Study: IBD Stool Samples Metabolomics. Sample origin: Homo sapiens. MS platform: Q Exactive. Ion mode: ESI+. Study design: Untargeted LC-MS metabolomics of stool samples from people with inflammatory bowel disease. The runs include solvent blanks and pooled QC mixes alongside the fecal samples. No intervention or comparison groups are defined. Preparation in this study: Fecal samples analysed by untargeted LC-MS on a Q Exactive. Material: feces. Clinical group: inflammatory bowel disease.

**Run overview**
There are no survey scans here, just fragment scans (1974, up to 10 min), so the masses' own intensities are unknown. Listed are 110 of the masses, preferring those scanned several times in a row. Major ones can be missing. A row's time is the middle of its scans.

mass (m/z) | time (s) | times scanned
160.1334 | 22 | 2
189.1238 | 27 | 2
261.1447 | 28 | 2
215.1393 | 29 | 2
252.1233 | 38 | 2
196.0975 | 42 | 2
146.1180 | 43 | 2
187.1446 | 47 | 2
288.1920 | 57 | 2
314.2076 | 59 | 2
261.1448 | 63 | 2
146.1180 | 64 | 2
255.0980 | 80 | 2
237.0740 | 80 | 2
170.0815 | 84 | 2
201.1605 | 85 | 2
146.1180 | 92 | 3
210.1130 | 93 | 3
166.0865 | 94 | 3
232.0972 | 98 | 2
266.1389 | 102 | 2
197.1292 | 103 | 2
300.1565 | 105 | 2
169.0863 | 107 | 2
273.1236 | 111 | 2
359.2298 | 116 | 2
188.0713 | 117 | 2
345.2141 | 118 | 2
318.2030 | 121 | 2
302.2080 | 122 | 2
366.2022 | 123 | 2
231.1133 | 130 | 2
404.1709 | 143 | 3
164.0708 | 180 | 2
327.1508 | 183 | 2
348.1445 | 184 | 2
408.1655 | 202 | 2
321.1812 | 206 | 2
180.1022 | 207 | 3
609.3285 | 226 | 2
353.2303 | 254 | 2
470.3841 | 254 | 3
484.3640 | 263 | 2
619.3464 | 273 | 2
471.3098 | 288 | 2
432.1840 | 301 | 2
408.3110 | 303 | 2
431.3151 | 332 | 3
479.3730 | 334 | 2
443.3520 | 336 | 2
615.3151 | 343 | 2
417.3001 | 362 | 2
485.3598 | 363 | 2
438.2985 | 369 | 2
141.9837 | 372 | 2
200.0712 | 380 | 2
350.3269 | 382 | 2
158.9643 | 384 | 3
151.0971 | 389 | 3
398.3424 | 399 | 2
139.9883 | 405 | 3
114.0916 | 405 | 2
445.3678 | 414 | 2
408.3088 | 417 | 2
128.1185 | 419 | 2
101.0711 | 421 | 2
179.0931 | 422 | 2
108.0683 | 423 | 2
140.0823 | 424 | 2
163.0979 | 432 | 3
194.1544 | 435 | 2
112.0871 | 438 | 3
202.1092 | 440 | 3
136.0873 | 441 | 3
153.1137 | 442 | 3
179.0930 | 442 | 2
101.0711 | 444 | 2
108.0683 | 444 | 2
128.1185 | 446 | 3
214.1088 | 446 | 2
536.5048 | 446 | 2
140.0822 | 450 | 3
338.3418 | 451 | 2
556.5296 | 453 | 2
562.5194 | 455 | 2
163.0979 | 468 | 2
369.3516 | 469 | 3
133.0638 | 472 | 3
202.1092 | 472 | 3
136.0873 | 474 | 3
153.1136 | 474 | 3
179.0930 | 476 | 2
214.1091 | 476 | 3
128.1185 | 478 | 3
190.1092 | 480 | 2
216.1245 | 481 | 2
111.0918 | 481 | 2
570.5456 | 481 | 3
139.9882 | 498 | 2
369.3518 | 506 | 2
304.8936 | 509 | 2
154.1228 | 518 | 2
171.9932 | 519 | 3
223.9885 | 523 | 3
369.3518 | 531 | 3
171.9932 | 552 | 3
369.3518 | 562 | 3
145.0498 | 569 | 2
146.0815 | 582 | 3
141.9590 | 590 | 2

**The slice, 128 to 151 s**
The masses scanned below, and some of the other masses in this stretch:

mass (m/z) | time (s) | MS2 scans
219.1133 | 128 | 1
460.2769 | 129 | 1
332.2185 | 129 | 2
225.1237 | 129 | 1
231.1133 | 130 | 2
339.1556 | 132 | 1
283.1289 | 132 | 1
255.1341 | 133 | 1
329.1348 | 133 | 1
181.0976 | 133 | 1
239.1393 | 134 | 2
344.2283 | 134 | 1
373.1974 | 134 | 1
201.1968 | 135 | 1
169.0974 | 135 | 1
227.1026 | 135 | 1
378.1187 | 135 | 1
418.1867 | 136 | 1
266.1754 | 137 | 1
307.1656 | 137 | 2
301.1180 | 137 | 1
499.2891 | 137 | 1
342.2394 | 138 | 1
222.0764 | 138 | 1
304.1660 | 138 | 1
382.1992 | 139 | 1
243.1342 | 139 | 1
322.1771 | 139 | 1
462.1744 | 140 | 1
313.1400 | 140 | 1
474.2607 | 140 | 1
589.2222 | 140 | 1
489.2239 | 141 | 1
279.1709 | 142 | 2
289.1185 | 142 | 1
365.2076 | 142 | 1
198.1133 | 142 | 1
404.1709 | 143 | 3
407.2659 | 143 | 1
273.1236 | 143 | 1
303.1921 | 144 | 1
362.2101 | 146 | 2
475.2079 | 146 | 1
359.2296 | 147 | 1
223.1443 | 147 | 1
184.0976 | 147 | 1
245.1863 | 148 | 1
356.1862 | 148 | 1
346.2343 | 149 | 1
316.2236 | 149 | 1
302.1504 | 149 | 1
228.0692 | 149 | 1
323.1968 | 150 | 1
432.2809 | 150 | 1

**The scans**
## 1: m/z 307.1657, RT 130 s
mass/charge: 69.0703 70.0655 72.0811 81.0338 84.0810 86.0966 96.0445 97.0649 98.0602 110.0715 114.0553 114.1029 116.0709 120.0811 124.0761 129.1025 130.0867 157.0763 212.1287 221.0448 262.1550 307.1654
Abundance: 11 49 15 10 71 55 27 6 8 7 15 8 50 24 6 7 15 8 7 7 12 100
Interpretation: Likely formula C16H22N2O4 ([M+H]+, ion C16H23N2O4+). Estimated probability 0.78. Class: Carboxylic acids and derivatives.
Annotated peaks: 69.0703: C5H9+; 70.0655: C4H8N+; 72.0811: C4H10N+; 81.0338: C5H5O+; 84.0810: C5H10N+; 86.0966: C5H12N+; 96.0445: C5H6NO+; 97.0649: C6H9O+; 98.0602: C5H8NO+; 114.0553: C5H8NO2+; 116.0709: C5H10NO2+; 120.0811: C8H10N+; 124.0761: C7H10NO+; 129.1025: C6H13N2O+; 130.0867: C6H12NO2+; 157.0763: C10H9N2+; 212.1287: C11H18NO3+ (C5H5NO lost); 307.1654: precursor

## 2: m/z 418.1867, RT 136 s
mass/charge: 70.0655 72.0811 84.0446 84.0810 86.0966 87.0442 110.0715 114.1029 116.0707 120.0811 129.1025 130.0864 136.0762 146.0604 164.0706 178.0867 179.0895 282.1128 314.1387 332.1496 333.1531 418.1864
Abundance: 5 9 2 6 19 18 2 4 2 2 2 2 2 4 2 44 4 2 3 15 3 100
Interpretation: Low-mass fragments fit 129.1025 C6H13N2O+, 114.1029 C5H12N3+, 87.0442 C4H7O2+, 86.0966 C5H12N+, 84.0810 C5H10N+, 84.0446 C4H6NO+, 72.0811 C4H10N+, 70.0655 C4H8N+. Commonly read as 86.0966 (leucine or isoleucine immonium), though other structures fit. No formula scored well. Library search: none.

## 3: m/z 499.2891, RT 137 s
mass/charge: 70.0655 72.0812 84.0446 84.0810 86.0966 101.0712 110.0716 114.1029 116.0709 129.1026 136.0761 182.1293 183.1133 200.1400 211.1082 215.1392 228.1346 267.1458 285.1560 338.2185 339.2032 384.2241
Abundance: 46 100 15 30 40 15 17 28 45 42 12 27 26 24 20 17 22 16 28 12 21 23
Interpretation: Likely formula C22H38N6O7 ([M+H]+, ion C22H39N6O7+). Estimated probability 0.78.
Structure candidates for C22H38N6O7 [M+H]+, most likely first: 0.11 CC(C)C(NC(=O)C(N)CCC(N)=O)C(=O)NCC(=O)NC(C(=O)N1CCCC1C(=O)O)C(C)C (in silico); 0.89 other
Annotated peaks: 70.0655: C4H8N+; 72.0812: C4H10N+; 84.0446: C4H6NO+; 84.0810: C5H10N+; 86.0966: C5H12N+; 101.0712: C4H9N2O+; 110.0716: C5H8N3+; 114.1029: C5H12N3+; 116.0709: C5H10NO2+; 129.1026: C6H13N2O+; 136.0761: C8H10NO+; 182.1293: C9H16N3O+; 183.1133: C9H15N2O2+; 200.1400: C9H18N3O2+; 211.1082: C10H15N2O3+; 215.1392: C10H19N2O3+; 228.1346: C10H18N3O3+; 267.1458: C12H19N4O3+; 285.1560: C12H21N4O4+; 339.2032: C16H27N4O4+; 384.2241: C17H30N5O5+

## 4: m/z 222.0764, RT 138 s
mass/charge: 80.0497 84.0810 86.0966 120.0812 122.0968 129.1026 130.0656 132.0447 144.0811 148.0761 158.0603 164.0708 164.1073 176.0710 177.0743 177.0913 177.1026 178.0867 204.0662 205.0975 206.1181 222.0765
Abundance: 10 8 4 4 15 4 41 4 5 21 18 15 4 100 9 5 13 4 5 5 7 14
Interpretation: Ion formula C11H12NO4+; adduct and structure open. Estimated probability 1.00.
Annotated peaks: 80.0497: C5H6N+; 120.0812: C8H10N+; 122.0968: C8H12N+ (C3O4 lost); 130.0656: C9H8N+ (C2H4O4 lost); 132.0447: C8H6NO+ (C3H6O3 lost); 144.0811: C10H10N+ (CH2O4 lost); 148.0761: C9H10NO+ (C2H2O3 lost); 158.0603: C10H8NO+ (CH2O2 + H2O lost); 164.0708: C9H10NO2+ (C2H2O2 lost); 176.0710: C10H10NO2+ (CH2O2 lost); 178.0867: C10H12NO2+ (CO2 lost); 204.0662: C11H10NO3+ (H2O lost); 222.0765: precursor

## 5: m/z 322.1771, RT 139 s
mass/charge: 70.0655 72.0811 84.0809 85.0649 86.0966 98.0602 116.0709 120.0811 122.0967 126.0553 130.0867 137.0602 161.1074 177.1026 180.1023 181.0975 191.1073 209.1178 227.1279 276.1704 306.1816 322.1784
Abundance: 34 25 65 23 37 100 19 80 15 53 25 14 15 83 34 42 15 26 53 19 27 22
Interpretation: Likely formula C16H23N3O4 ([M+H]+, ion C16H24N3O4+). Estimated probability 0.97.
Structure candidates for C16H23N3O4 [M+H]+, most likely first: 0.10 Gly-Phe-Val, CC(C)C(NC(=O)C(Cc1ccccc1)NC(=O)CN)C(=O)O; 0.90 other
Annotated peaks: 70.0655: C4H8N+; 72.0811: C4H10N+; 84.0809: C5H10N+; 85.0649: C5H9O+; 86.0966: C5H12N+; 98.0602: C5H8NO+; 116.0709: C5H10NO2+; 120.0811: C8H10N+; 122.0967: C8H12N+; 126.0553: C6H8NO2+; 130.0867: C6H12NO2+; 137.0602: C8H9O2+; 161.1074: C10H13N2+; 177.1026: C10H13N2O+; 180.1023: C10H14NO2+; 181.0975: C9H13N2O2+; 191.1073: C12H15O2+; 209.1178: C12H17O3+; 227.1279: C12H19O4+ (C4H5N3 lost); 276.1704: C15H22N3O2+ (CH2O2 lost); 322.1784: precursor

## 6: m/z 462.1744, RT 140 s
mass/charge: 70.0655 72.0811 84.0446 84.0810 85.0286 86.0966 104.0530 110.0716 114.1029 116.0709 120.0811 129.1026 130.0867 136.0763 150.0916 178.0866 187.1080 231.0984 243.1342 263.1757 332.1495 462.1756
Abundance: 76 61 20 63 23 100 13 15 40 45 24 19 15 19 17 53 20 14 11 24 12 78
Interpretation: Low-mass fragments fit 150.0916 C9H12NO+, 136.0763 C8H10NO+, 130.0867 C6H12NO2+, 129.1026 C6H13N2O+, 120.0811 C8H10N+, 116.0709 C5H10NO2+, 114.1029 C5H12N3+, 110.0716 C5H8N3+, 86.0966 C5H12N+, 85.0286 C4H5O2+, 84.0810 C5H10N+, 84.0446 C4H6NO+, 72.0811 C4H10N+, 70.0655 C4H8N+. Commonly read as 136.0763 (tyrosine immonium), 120.0811 (phenylalanine immonium), 110.0716 (histidine immonium), though other structures fit. No formula scored well. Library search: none.

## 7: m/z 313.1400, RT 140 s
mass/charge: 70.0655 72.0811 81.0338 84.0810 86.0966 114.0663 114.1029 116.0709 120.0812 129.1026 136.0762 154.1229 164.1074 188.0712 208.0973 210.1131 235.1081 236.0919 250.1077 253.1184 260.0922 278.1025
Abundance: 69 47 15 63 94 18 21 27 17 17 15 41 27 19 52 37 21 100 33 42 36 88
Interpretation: Ion formula probably C14H21N2O6+. Estimated probability 0.76.
Annotated peaks: 70.0655: C4H8N+; 72.0811: C4H10N+; 81.0338: C5H5O+; 84.0810: C5H10N+; 86.0966: C5H12N+; 116.0709: C5H10NO2+; 120.0812: C8H10N+; 129.1026: C6H13N2O+; 136.0762: C8H10NO+; 154.1229: C9H16NO+; 164.1074: C10H14NO+; 188.0712: C11H10NO2+; 208.0973: C11H14NO3+; 210.1131: C11H16NO3+; 235.1081: C12H15N2O3+ (C2H6O3 lost); 236.0919: C12H14NO4+ (C2H7NO2 lost); 250.1077: C13H16NO4+ (CH5NO2 lost); 253.1184: C12H17N2O4+ (C2H4O2 lost); 260.0922: C14H14NO4+ (2 H2O + NH3 lost); 278.1025: C14H16NO5+ (H2O + NH3 lost)

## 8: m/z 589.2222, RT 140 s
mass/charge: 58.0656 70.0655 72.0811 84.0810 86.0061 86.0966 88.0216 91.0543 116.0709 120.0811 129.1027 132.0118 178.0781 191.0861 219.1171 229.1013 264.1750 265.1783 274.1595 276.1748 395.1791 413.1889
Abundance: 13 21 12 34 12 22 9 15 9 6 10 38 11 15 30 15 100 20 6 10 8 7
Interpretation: Low-mass fragments fit 129.1027 C6H13N2O+, 120.0811 C8H10N+, 116.0709 C5H10NO2+, 91.0543 C7H7+, 86.0966 C5H12N+, 84.0810 C5H10N+, 72.0811 C4H10N+, 70.0655 C4H8N+, 58.0656 C3H8N+. Commonly read as 86.0966 (leucine or isoleucine immonium), 84.0810 (lysine or pipecolate immonium), 70.0655 (proline immonium), though other structures fit. Formula candidates: C29H37N2O9S+ 0.30. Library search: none.

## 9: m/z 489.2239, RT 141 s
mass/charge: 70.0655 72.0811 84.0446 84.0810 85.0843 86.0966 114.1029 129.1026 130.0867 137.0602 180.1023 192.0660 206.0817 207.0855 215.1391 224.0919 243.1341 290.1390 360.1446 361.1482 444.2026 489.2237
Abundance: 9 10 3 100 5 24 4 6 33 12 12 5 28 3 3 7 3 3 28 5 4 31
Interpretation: Formula candidates: C25H33N2O8+ 0.59. Assuming C25H33N2O8+: peaks explained: 444.2026 C24H30NO7+, 360.1446 C19H22NO6+, 224.0919 C11H14NO4+, 206.0817 C11H12NO3+, 192.0660 C10H10NO3+, 180.1023 C10H14NO2+, 137.0602 C8H9O2+, 130.0867 C6H12NO2+, 129.1026 C6H13N2O+, 86.0966 C5H12N+, 84.0810 C5H10N+, 72.0811 C4H10N+, 70.0655 C4H8N+. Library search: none.

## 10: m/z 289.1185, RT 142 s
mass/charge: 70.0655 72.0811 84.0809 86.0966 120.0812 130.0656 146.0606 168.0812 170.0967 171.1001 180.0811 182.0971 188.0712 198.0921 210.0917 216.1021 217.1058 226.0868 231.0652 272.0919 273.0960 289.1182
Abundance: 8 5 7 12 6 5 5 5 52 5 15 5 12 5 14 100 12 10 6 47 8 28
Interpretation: Ion formula C15H17N2O4+; adduct and structure open. Estimated probability 1.00. Class: Harmala alkaloids.
Annotated peaks: 70.0655: C4H8N+; 72.0811: C4H10N+; 84.0809: C5H10N+; 86.0966: C5H12N+; 120.0812: C8H10N+; 130.0656: C9H8N+; 146.0606: C9H8NO+; 168.0812: C12H10N+; 170.0967: C12H12N+; 180.0811: C13H10N+; 182.0971: C13H12N+; 188.0712: C11H10NO2+; 198.0921: C13H12NO+ (C2H5NO3 lost); 210.0917: C14H12NO+ (CH5NO3 lost); 216.1021: C13H14NO2+ (C2H3NO2 lost); 226.0868: C14H12NO2+ (CH5NO2 lost); 231.0652: C13H11O4+ (C2H6N2 lost); 272.0919: C15H14NO4+ (NH3 lost); 289.1182: precursor

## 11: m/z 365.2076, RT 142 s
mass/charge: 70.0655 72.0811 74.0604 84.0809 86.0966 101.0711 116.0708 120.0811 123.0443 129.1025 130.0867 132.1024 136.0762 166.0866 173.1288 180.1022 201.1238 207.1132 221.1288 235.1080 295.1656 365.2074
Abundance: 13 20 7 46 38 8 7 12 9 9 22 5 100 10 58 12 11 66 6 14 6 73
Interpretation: Likely formula C19H28N2O5 ([M+H]+, ion C19H29N2O5+). Estimated probability 0.85. Class: Carboxylic acids and derivatives.
Structure candidates for C19H28N2O5 [M+H]+, most likely first: 0.21 CCOC(=O)C(Cc1ccc(O)cc1)NC(=O)C(CC(C)C)NC(C)=O; 0.08 CCCC(=O)NC(CC(C)C)C(=O)NC(Cc1ccc(O)cc1)C(=O)O; 0.71 other
Annotated peaks: 70.0655: C4H8N+; 72.0811: C4H10N+; 74.0604: C3H8NO+; 84.0809: C5H10N+; 86.0966: C5H12N+; 101.0711: C4H9N2O+; 116.0708: C5H10NO2+; 120.0811: C8H10N+; 123.0443: C7H7O2+; 129.1025: C6H13N2O+; 130.0867: C6H12NO2+; 132.1024: C6H14NO2+; 136.0762: C8H10NO+; 166.0866: C9H12NO2+; 173.1288: C8H17N2O2+; 180.1022: C10H14NO2+; 201.1238: C9H17N2O3+; 207.1132: C11H15N2O2+; 221.1288: C12H17N2O2+; 235.1080: C12H15N2O3+; 295.1656: C15H23N2O4+ (C4H6O lost); 365.2074: precursor

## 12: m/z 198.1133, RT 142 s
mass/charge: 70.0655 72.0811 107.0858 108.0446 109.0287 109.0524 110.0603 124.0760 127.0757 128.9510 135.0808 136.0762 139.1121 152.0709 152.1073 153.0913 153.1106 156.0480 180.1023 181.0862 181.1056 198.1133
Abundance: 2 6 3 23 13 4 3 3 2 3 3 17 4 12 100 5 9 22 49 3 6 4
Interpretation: Ion formula C10H16NO3+; adduct and structure open. Estimated probability 0.99.
Annotated peaks: 72.0811: C4H10N+; 108.0446: C6H6NO+ (C4H10O2 lost); 109.0287: C6H5O2+ (C4H11NO lost); 136.0762: C8H10NO+ (C2H6O2 lost); 152.0709: C8H10NO2+ (C2H6O lost); 152.1073: C9H14NO+ (CH2O2 lost); 153.0913: C9H13O2+ (CH3NO lost); 180.1023: C10H14NO2+ (H2O lost); 198.1133: precursor

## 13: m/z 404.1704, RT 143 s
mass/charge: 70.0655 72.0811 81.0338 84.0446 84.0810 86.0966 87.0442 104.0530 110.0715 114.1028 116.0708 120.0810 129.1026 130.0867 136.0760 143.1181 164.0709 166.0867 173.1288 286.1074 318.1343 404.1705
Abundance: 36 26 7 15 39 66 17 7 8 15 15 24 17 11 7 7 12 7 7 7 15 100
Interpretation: Ion formula probably C19H28ClN3NaO3+. Another ion of the same compound would help confirm this. Estimated probability 0.54.
Annotated peaks: 70.0655: C4H8N+; 72.0811: C4H10N+; 81.0338: C5H5O+; 84.0446: C4H6NO+; 84.0810: C5H10N+; 86.0966: C5H12N+; 87.0442: C4H7O2+; 110.0715: C5H8N3+; 114.1028: C5H12N3+; 116.0708: C5H10NO2+; 120.0810: C8H10N+; 129.1026: C6H13N2O+; 130.0867: C6H12NO2+; 136.0760: C8H10NO+; 143.1181: C7H15N2O+; 164.0709: C9H10NO2+; 166.0867: C9H12NO2+; 173.1288: C8H17N2O2+; 286.1074: C13H19ClN2O3+•; 318.1343: C15H22ClN3NaO+ (C4H6O2 lost); 404.1705: precursor

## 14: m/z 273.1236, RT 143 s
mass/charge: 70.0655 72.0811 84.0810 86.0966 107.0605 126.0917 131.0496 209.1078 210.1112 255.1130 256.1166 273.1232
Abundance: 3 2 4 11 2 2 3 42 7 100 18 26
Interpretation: Likely formula C15H16N2O3 ([M+H]+, ion C15H17N2O3+). Estimated probability 0.80. Class: Carboxylic acids and derivatives.
Annotated peaks: 86.0966: C5H12N+; 209.1078: C14H13N2+ (CH2O2 + H2O lost); 255.1130: C15H15N2O2+ (H2O lost); 273.1232: precursor

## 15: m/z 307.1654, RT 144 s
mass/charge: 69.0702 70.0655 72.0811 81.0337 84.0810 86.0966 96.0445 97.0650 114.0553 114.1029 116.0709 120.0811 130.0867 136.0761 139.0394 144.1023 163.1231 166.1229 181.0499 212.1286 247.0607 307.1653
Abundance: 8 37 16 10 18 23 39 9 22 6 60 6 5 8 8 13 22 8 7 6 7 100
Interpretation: Likely formula C16H22N2O4 ([M+H]+, ion C16H23N2O4+). Estimated probability 0.79. Class: Carboxylic acids and derivatives.
Annotated peaks: 69.0702: C5H9+; 70.0655: C4H8N+; 72.0811: C4H10N+; 81.0337: C5H5O+; 84.0810: C5H10N+; 86.0966: C5H12N+; 96.0445: C5H6NO+; 97.0650: C6H9O+; 114.0553: C5H8NO2+; 116.0709: C5H10NO2+; 120.0811: C8H10N+; 130.0867: C6H12NO2+; 136.0761: C8H10NO+; 139.0394: C7H7O3+; 144.1023: C7H14NO2+; 163.1231: C10H15N2+; 166.1229: C10H16NO+; 181.0499: C9H9O4+; 212.1286: C11H18NO3+ (C5H5NO lost); 307.1653: precursor

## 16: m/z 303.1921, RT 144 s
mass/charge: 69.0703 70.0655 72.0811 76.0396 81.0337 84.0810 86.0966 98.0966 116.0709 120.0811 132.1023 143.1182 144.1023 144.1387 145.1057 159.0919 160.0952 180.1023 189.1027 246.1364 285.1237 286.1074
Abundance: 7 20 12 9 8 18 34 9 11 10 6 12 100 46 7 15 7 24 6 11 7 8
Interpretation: Likely formula C14H26N2O5 ([M+H]+, ion C14H27N2O5+). Estimated probability 0.84. Class: Carboxylic acids and derivatives.
Annotated peaks: 69.0703: C5H9+; 70.0655: C4H8N+; 72.0811: C4H10N+; 76.0396: C2H6NO2+; 81.0337: C5H5O+; 84.0810: C5H10N+; 86.0966: C5H12N+; 98.0966: C6H12N+; 116.0709: C5H10NO2+; 120.0811: C8H10N+; 132.1023: C6H14NO2+; 143.1182: C7H15N2O+; 144.1023: C7H14NO2+; 144.1387: C8H18NO+; 159.0919: C10H11N2+; 189.1027: C11H13N2O+

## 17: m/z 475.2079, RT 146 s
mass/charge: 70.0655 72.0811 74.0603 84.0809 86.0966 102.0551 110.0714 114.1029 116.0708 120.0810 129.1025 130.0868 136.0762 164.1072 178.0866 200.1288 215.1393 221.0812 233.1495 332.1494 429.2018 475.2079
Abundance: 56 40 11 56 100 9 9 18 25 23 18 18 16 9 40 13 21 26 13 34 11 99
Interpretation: Formula C24H30N2O8 ([M+H]+), rings plus double bonds: 11. No structure assigned.
Annotated peaks: 70.0655: C4H8N+; 72.0811: C4H10N+; 74.0603: C3H8NO+; 84.0809: C5H10N+; 86.0966: C5H12N+; 102.0551: C4H8NO2+; 116.0708: C5H10NO2+; 120.0810: C8H10N+; 129.1025: C6H13N2O+; 130.0868: C6H12NO2+; 136.0762: C8H10NO+; 164.1072: C10H14NO+; 178.0866: C10H12NO2+; 200.1288: C10H18NO3+; 215.1393: C10H19N2O3+; 221.0812: C12H13O4+; 233.1495: C10H21N2O4+; 332.1494: C18H22NO5+; 429.2018: C23H29N2O6+ (CH2O2 lost); 475.2079: precursor

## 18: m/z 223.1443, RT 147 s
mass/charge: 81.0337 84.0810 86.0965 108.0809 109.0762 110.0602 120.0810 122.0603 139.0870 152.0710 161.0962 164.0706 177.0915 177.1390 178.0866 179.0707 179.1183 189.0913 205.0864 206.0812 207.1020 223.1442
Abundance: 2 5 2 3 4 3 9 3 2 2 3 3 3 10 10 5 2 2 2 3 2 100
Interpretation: Ion formula C12H19N2O2+; adduct and structure open. Estimated probability 0.99.
Annotated peaks: 81.0337: C5H5O+; 84.0810: C5H10N+; 86.0965: C5H12N+; 108.0809: C7H10N+; 109.0762: C6H9N2+; 110.0602: C6H8NO+; 120.0810: C8H10N+; 122.0603: C7H8NO+; 139.0870: C7H11N2O+ (C5H8O lost); 152.0710: C8H10NO2+ (C4H9N lost); 161.0962: C11H13O+ (CH6N2O lost); 164.0706: C9H10NO2+ (C3H9N lost); 177.0915: C11H13O2+ (CH6N2 lost); 177.1390: C11H17N2+ (CH2O2 lost); 178.0866: C10H12NO2+ (C2H7N lost); 179.1183: C10H15N2O+ (C2H4O lost); 223.1442: precursor

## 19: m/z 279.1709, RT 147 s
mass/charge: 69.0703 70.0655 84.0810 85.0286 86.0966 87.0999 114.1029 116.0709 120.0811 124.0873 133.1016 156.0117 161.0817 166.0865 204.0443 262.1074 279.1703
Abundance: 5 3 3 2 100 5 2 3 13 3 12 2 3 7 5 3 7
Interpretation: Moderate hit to H-Leu-Phe-OH, CC(C)CC(N)C(=O)NC(Cc1ccccc1)C(=O)O; C15H22N2O3 as [M+H]+. The formula is firmer than the structure.
Annotated peaks: 69.0703: C5H9+; 86.0966: C5H12N+; 120.0811: C8H10N+; 166.0865: C9H12NO2+; 279.1703: precursor

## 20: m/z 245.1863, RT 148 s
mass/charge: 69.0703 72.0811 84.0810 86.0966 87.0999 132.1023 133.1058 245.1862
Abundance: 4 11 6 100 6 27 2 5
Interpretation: H-Leu-Ile-OH, C12H24N2O3, [M+H]+, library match (level 2). SMILES CCC(C)C(NC(=O)C(N)CC(C)C)C(=O)O Isomers are not excluded. Belongs to Organic acids and derivatives > Carboxylic acids and derivatives.
Annotated peaks: 69.0703: C5H9+; 72.0811: C4H10N+; 84.0810: C5H10N+; 86.0966: C5H12N+; 132.1023: C6H14NO2+; 245.1862: precursor

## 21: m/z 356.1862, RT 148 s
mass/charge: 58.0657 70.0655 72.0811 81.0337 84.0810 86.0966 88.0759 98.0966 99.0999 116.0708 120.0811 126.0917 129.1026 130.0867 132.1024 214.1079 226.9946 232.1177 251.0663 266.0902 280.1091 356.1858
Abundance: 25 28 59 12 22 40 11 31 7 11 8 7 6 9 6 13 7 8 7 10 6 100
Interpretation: Ion formula C21H26NO4+; adduct and structure open. Estimated probability 0.97.
Annotated peaks: 58.0657: C3H8N+; 70.0655: C4H8N+; 72.0811: C4H10N+; 81.0337: C5H5O+; 84.0810: C5H10N+; 86.0966: C5H12N+; 88.0759: C4H10NO+; 98.0966: C6H12N+; 116.0708: C5H10NO2+; 120.0811: C8H10N+; 126.0917: C7H12NO+; 130.0867: C6H12NO2+; 132.1024: C6H14NO2+; 214.1079: C10H16NO4+; 356.1858: precursor

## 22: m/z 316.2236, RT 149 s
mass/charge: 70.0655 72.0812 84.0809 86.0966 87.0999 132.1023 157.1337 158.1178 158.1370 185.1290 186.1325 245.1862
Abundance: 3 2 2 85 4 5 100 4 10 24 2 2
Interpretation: Likely formula C15H29N3O4 ([M+H]+, ion C15H30N3O4+). Estimated probability 1.00.
Structure candidates for C15H29N3O4 [M+H]+, most likely first: 0.08 Ala-Ile-Ile, CCC(C)C(NC(=O)C(NC(=O)C(C)N)C(C)CC)C(=O)O; 0.06 Ala-Ile-Leu, CCC(C)C(NC(=O)C(C)N)C(=O)NC(CC(C)C)C(=O)O; 0.05 Ala-Leu-Ile, CCC(C)C(NC(=O)C(CC(C)C)NC(=O)C(C)N)C(=O)O; 0.03 Ala-Leu-Leu, CC(C)CC(NC(=O)C(CC(C)C)NC(=O)C(C)N)C(=O)O; 0.78 other
Annotated peaks: 86.0966: C5H12N+; 132.1023: C6H14NO2+; 157.1337: C8H17N2O+; 185.1290: C9H17N2O2+

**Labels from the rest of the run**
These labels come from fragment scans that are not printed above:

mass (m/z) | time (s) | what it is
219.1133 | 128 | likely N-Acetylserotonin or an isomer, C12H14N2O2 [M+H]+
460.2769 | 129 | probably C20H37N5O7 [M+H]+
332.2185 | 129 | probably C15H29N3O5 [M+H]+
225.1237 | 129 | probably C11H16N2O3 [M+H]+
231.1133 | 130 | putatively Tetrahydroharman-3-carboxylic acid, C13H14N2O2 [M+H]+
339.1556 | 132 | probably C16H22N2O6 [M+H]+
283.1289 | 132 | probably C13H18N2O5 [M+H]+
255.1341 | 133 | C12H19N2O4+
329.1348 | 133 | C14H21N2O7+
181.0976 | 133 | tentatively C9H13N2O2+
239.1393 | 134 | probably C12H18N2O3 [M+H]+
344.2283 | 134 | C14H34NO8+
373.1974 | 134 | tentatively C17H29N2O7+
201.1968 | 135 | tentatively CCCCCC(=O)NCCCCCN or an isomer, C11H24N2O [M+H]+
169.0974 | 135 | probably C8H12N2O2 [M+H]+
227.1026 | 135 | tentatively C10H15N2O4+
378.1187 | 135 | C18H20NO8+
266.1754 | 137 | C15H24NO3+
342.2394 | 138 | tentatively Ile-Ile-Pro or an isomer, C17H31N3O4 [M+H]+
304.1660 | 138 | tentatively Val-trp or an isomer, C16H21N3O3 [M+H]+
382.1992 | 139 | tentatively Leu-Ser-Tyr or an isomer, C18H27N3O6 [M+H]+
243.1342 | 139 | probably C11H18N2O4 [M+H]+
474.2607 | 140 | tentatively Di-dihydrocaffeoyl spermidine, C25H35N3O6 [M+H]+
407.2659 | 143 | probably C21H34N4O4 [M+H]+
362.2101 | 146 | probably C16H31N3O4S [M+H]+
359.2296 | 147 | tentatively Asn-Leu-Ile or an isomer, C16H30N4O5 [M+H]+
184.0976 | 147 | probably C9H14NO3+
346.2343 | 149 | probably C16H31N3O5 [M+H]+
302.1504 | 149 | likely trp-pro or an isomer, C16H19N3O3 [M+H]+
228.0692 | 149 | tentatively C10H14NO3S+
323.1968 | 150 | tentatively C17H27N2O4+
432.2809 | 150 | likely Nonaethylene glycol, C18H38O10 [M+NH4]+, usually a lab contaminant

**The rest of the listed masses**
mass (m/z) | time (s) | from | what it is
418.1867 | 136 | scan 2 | unlabelled
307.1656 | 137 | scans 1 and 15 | probably C16H22N2O4 [M+H]+
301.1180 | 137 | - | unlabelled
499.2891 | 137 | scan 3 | probably C22H38N6O7 [M+H]+
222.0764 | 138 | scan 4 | C11H12NO4+
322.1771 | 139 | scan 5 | probably C16H23N3O4 [M+H]+
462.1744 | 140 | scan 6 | unlabelled
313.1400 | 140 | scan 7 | tentatively C14H21N2O6+
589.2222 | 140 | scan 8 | unlabelled
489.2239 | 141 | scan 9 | unlabelled
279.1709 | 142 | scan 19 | tentatively H-Leu-Phe-OH or an isomer, C15H22N2O3 [M+H]+
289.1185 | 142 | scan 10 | C15H17N2O4+
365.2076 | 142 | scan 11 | probably C19H28N2O5 [M+H]+
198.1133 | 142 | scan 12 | C10H16NO3+
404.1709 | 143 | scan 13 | tentatively C19H28ClN3NaO3+
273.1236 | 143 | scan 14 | probably C15H16N2O3 [M+H]+
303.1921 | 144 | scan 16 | probably C14H26N2O5 [M+H]+
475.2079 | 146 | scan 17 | probably C24H30N2O8 [M+H]+
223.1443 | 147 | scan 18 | C12H19N2O2+
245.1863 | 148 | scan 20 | putatively H-Leu-Ile-OH or an isomer, C12H24N2O3 [M+H]+
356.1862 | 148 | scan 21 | C21H26NO4+
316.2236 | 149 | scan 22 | probably C15H29N3O4 [M+H]+